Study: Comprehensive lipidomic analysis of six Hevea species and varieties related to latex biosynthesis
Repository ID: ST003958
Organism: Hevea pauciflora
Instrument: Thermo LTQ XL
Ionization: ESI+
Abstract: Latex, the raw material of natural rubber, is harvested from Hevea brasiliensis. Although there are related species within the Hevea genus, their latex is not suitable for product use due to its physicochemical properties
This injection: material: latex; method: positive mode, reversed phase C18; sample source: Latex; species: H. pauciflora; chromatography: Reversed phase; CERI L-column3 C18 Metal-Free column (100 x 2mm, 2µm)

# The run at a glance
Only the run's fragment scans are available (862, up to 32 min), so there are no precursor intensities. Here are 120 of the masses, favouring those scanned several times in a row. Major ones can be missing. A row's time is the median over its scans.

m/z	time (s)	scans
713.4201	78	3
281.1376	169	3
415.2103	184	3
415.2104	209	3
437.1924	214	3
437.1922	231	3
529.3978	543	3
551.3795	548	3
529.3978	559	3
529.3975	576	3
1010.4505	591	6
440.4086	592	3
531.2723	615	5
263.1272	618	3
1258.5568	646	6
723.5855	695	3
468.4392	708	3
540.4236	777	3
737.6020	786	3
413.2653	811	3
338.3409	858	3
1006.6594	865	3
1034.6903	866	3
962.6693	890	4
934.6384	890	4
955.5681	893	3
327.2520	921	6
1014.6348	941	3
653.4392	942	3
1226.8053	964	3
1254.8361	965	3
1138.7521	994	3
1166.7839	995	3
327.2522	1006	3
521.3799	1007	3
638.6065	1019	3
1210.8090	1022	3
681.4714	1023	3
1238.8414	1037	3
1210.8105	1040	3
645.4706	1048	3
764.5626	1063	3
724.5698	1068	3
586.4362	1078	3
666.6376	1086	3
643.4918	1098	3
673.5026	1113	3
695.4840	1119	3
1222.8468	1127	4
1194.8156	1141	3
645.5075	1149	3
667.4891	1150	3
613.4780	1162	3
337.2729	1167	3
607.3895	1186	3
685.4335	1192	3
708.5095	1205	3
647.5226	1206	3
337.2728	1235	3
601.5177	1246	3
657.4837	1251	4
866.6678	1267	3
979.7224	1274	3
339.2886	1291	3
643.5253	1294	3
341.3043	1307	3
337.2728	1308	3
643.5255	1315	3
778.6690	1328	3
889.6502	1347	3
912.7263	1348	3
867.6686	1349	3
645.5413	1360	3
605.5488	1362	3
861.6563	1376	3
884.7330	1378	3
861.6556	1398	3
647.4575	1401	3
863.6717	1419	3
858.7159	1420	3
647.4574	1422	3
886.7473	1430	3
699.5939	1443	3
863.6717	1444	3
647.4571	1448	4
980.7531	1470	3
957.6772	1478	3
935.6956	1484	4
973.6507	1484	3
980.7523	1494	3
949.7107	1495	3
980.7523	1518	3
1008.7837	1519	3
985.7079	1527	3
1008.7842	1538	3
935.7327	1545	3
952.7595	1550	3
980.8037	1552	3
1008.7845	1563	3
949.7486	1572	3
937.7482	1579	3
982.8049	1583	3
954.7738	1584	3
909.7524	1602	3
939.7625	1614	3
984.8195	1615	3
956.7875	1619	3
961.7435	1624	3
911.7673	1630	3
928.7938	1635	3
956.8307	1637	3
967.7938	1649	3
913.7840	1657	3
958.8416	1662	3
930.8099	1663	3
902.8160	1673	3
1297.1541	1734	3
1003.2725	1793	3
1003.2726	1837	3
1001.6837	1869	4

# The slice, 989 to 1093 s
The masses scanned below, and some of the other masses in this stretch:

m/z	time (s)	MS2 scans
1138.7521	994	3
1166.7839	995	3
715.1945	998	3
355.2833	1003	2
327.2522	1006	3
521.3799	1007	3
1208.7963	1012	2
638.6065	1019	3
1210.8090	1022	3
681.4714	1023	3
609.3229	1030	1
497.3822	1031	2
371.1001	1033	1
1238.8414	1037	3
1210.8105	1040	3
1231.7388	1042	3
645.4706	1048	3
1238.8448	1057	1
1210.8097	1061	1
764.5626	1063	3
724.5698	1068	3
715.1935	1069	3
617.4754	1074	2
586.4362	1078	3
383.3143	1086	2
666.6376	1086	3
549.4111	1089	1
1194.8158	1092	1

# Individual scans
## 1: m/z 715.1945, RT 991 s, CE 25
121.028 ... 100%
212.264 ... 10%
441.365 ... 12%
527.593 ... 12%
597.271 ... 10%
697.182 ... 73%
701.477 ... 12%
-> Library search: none. Formula candidates: C45H31O9+, score 0.45. Mass differences fit H2O to 697.182.

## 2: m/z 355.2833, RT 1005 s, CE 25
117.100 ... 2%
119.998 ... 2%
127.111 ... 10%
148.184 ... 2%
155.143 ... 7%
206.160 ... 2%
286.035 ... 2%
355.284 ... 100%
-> Tentative composition C21H39O4+.
Annotated peaks:
- 355.284 C21H39O4+ precursor
- 155.143 C10H19O+
- 127.111 C8H15O+

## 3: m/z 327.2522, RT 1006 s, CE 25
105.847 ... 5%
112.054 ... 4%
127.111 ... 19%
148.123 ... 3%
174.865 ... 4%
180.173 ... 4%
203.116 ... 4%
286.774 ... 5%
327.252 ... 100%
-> Tentative composition C19H35O4+.

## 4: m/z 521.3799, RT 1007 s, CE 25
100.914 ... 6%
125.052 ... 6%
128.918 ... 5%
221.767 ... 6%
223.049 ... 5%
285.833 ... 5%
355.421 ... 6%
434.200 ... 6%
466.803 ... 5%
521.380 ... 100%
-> Tentative composition C29H54NaO6+. This scan alone may not settle the call.

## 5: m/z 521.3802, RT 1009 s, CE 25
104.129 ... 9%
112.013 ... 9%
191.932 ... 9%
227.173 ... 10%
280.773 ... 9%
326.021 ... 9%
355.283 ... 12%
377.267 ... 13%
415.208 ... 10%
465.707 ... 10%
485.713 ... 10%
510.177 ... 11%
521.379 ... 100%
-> Tentative composition C29H54NaO6+. This scan alone may not settle the call.

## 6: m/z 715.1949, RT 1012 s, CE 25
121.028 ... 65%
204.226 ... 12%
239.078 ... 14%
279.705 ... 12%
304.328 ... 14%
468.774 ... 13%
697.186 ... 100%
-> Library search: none. Formula candidates: C31H37F2N2O13S+, score 0.85; C33H35N2O16+, score 0.12. Top candidate: [M+H]+ of C31H36F2N2O13S.

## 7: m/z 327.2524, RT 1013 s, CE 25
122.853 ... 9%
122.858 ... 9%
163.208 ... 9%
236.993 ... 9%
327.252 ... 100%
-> Tentative composition C19H35O4+.

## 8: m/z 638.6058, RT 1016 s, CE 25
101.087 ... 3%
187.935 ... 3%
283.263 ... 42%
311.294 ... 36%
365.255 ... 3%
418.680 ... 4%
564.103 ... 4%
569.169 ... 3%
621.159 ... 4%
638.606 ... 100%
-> The ion is C40H80NO4+. This scan alone may not settle the call.

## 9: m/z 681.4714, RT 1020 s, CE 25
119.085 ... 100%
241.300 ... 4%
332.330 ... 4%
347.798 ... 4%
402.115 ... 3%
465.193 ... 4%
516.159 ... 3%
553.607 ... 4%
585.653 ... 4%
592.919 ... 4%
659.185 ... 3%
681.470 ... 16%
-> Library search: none. Formula candidates: C42H65O7+, score 0.11.

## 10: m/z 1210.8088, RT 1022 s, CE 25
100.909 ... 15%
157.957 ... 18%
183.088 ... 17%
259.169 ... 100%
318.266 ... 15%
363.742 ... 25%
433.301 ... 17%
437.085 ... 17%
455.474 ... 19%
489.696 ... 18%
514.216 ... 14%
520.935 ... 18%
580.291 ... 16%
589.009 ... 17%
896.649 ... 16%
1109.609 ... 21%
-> Tentative composition C61H109N11NaO12+. This scan alone may not settle the call.
Annotated peaks:
- 318.266 C20H34N2O+•
- 259.169 C17H23O2+
Structure candidates for C61H109N11O12 [M+Na]+, most likely first:
- Cyclosporin B, CC=CCC(C)C(O)C1C(=O)NC(C)C(=O)N(C)CC(=O)N(C)C(CC(C)C)C(=O)NC(C(C)C)C(=O)N(C)C(CC(C)C)C(=O)NC(C)C(=O)NC(C)C(=O)N(C)C(CC(C)C)C(=O)N(C)C(CC(C)C)C(=O)N(C)C(C(C)C)C(=O)N1C (0.14)
- Cyclosporin E, CC=CCC(C)C(O)C1C(=O)NC(CC)C(=O)N(C)CC(=O)N(C)C(CC(C)C)C(=O)NC(C(C)C)C(=O)N(C)C(CC(C)C)C(=O)NC(C)C(=O)NC(C)C(=O)N(C)C(CC(C)C)C(=O)N(C)C(CC(C)C)C(=O)NC(C(C)C)C(=O)N1C (0.05)
- cyclosporin A metabolite M21, CC=CCC(C)C(O)C1C(=O)NC(CC)C(=O)N(C)CC(=O)NC(CC(C)C)C(=O)NC(C(C)C)C(=O)N(C)C(CC(C)C)C(=O)NC(C)C(=O)NC(C)C(=O)N(C)C(CC(C)C)C(=O)N(C)C(CC(C)C)C(=O)N(C)C(C(C)C)C(=O)N1C (0.03)
- other (0.78)

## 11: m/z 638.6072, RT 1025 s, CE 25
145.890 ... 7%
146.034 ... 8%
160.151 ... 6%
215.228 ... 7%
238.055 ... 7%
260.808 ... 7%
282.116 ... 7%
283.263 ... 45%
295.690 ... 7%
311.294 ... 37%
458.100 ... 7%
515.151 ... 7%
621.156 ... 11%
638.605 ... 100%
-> Tentative composition C40H80NO4+.

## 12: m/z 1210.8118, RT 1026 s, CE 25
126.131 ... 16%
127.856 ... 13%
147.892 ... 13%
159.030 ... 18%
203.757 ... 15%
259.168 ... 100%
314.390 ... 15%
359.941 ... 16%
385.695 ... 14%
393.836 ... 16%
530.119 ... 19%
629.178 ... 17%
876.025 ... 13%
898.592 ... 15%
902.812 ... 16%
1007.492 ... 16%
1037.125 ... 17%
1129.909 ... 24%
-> Tentative composition C61H109N11NaO12+. This scan alone may not settle the call. Much of the strong signal is not assigned to this ion.

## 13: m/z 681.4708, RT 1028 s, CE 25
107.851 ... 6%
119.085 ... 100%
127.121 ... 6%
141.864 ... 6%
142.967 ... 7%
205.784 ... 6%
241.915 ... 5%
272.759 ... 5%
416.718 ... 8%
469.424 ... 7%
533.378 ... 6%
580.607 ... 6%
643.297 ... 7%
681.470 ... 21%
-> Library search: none. Formula candidates: C42H65O7+, score 0.20.

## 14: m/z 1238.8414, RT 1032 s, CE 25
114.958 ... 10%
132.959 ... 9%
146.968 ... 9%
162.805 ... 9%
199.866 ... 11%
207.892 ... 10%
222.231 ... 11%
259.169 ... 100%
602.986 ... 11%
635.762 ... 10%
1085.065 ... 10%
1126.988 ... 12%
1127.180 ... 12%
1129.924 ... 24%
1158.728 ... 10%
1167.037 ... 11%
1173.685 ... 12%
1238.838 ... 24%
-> Tentative composition C63H113N11NaO12+. This scan alone may not settle the call.

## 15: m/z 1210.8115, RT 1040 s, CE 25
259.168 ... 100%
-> Tentative composition C61H109N11NaO12+. This scan alone may not settle the call.
Annotated peaks:
- 259.168 C17H23O2+
Structure candidates for C61H109N11O12 [M+Na]+, most likely first:
- Cyclosporin B, CC=CCC(C)C(O)C1C(=O)NC(C)C(=O)N(C)CC(=O)N(C)C(CC(C)C)C(=O)NC(C(C)C)C(=O)N(C)C(CC(C)C)C(=O)NC(C)C(=O)NC(C)C(=O)N(C)C(CC(C)C)C(=O)N(C)C(CC(C)C)C(=O)N(C)C(C(C)C)C(=O)N1C (0.14)
- Cyclosporin E, CC=CCC(C)C(O)C1C(=O)NC(CC)C(=O)N(C)CC(=O)N(C)C(CC(C)C)C(=O)NC(C(C)C)C(=O)N(C)C(CC(C)C)C(=O)NC(C)C(=O)NC(C)C(=O)N(C)C(CC(C)C)C(=O)N(C)C(CC(C)C)C(=O)NC(C(C)C)C(=O)N1C (0.05)
- cyclosporin A metabolite M21, CC=CCC(C)C(O)C1C(=O)NC(CC)C(=O)N(C)CC(=O)NC(CC(C)C)C(=O)NC(C(C)C)C(=O)N(C)C(CC(C)C)C(=O)NC(C)C(=O)NC(C)C(=O)N(C)C(CC(C)C)C(=O)N(C)C(CC(C)C)C(=O)N(C)C(C(C)C)C(=O)N1C (0.03)
- other (0.78)

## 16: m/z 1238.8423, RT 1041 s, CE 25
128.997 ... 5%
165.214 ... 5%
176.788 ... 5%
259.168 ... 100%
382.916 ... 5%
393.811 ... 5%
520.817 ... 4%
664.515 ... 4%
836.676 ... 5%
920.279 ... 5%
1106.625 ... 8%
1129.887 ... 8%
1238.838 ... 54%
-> Tentative composition C63H113N11NaO12+.
Annotated peaks:
- 1238.838 C63H113N11NaO12+ precursor
- 259.168 C17H23O2+

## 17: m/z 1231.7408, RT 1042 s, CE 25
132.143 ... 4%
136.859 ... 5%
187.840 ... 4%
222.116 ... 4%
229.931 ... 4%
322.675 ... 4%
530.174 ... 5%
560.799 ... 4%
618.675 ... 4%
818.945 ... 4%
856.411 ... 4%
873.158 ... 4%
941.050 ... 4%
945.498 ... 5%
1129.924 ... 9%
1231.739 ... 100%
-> Tentative composition C61H105KN10NaO12+. Another ion of the same compound would help confirm this.

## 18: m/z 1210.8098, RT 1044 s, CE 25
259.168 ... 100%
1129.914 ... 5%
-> Tentative composition C61H109N11NaO12+. This scan alone may not settle the call.
Annotated peaks:
- 259.168 C17H23O2+
Structure candidates for C61H109N11O12 [M+Na]+, most likely first:
- Cyclosporin B, CC=CCC(C)C(O)C1C(=O)NC(C)C(=O)N(C)CC(=O)N(C)C(CC(C)C)C(=O)NC(C(C)C)C(=O)N(C)C(CC(C)C)C(=O)NC(C)C(=O)NC(C)C(=O)N(C)C(CC(C)C)C(=O)N(C)C(CC(C)C)C(=O)N(C)C(C(C)C)C(=O)N1C (0.14)
- Cyclosporin E, CC=CCC(C)C(O)C1C(=O)NC(CC)C(=O)N(C)CC(=O)N(C)C(CC(C)C)C(=O)NC(C(C)C)C(=O)N(C)C(CC(C)C)C(=O)NC(C)C(=O)NC(C)C(=O)N(C)C(CC(C)C)C(=O)N(C)C(CC(C)C)C(=O)NC(C(C)C)C(=O)N1C (0.05)
- cyclosporin A metabolite M21, CC=CCC(C)C(O)C1C(=O)NC(CC)C(=O)N(C)CC(=O)NC(CC(C)C)C(=O)NC(C(C)C)C(=O)N(C)C(CC(C)C)C(=O)NC(C)C(=O)NC(C)C(=O)N(C)C(CC(C)C)C(=O)N(C)C(CC(C)C)C(=O)N(C)C(C(C)C)C(=O)N1C (0.03)
- other (0.78)

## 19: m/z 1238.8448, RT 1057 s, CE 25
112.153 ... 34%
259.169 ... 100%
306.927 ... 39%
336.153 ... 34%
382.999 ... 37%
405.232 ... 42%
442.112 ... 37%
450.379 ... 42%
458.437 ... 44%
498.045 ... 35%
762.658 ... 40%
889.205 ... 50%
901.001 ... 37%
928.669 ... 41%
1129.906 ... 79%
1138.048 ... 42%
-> [M+Na]+ of C63H113N11O12; a weak lead is CC=CCC(C)C(O)C1C(=O)NC(CC)C(=O)N(C)C(C)C(=O)N(C)C(CC(C)C)C(=O)NC(C(C)C)C(=O)N(C)C(CC(C)C)C(=O)NC(C)C(=O)NC(C)C(=O)N(C)C(CC(C)C)C(=O)N(C)C(CC(C)C)C(=O)N(C)C(C(C)C)C(=O)N1C or something close to it. Class: Peptidomimetics.
Annotated peaks:
- 259.169 C17H23O2+

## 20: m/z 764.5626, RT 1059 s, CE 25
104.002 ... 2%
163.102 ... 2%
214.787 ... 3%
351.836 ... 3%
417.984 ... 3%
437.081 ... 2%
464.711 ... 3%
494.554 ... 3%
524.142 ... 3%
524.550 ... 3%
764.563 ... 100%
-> Tentative composition C42H79NNaO9+. Another ion of the same compound would help confirm this.

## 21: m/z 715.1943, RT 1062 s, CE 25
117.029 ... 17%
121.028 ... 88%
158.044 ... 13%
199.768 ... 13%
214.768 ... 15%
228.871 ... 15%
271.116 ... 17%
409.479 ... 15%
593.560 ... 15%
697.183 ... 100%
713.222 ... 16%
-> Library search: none. Formula candidates: C28H40KN2O17+, score 0.84. Top candidate: [M+K]+ of C28H40N2O17. Under C28H40KN2O17+: peaks explained: 697.183 C28H38KN2O16+, 271.116 C13H19O6+, 158.044 C6H8NO4+, 121.028 C7H5O2+, 117.029 C3H5N2O3+. Mass differences fit H2O to 697.183.

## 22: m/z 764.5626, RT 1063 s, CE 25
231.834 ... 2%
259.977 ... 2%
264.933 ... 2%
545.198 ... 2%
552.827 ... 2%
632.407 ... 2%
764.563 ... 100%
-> Tentative composition C42H79NNaO9+. Another ion of the same compound would help confirm this.

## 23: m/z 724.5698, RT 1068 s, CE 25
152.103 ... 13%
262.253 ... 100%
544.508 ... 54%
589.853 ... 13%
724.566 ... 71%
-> The ion is C42H78NO8+. This scan alone may not settle the call.

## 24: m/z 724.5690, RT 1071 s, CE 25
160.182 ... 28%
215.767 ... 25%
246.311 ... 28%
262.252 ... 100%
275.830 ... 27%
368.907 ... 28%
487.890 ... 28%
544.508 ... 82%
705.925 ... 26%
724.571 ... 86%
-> The ion is C42H78NO8+. This scan alone may not settle the call.

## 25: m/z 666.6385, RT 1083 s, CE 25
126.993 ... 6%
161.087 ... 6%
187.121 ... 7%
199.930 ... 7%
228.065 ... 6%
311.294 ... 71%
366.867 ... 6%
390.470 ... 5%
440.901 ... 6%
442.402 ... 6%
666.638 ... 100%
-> Tentative composition C42H84NO4+.

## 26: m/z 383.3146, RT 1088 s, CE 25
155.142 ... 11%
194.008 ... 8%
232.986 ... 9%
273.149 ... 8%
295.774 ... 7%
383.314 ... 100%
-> Tentative composition C23H43O4+.

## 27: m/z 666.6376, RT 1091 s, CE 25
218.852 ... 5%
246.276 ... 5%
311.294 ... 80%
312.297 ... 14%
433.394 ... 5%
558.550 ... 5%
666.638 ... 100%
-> Tentative composition C42H84NO4+.

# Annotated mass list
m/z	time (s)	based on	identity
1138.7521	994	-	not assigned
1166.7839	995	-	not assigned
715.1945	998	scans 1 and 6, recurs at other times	not assigned (perhaps background, or a peak's tail)
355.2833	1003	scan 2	tentatively C21H39O4+
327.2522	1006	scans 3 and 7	tentatively C19H35O4+
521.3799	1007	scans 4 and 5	tentatively C29H54NaO6+
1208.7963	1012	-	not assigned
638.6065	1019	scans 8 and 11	probably C40H80NO4+
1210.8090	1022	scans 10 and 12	tentatively C61H109N11NaO12+
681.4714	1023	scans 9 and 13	not assigned
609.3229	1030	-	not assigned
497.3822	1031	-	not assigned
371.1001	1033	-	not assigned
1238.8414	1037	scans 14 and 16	tentatively C63H113N11NaO12+
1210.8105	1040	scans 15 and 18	tentatively C61H109N11NaO12+
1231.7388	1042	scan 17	tentatively C61H105KN10NaO12+
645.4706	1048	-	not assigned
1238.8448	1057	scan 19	tentatively CC=CCC(C)C(O)C1C(=O)NC(CC)C(=O)N(C)C(C)C(=O)N(C)C(CC(C)C)C(=O)NC(C(C)C)C(=O)N(C)C(CC(C)C)C(=O)NC(C)C(=O)NC(C)C(=O)N(C)C(CC(C)C)C(=O)N(C)C(CC(C)C)C(=O)N(C)C(C(C)C)C(=O)N1C or an isomer, C63H113N11O12 [M+Na]+
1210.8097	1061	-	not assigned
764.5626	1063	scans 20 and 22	tentatively C42H79NNaO9+
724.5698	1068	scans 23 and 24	probably C42H78NO8+
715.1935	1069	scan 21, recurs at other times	not assigned (perhaps background, or a peak's tail)
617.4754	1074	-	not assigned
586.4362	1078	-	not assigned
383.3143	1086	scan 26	tentatively C23H43O4+
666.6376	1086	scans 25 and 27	tentatively C42H84NO4+
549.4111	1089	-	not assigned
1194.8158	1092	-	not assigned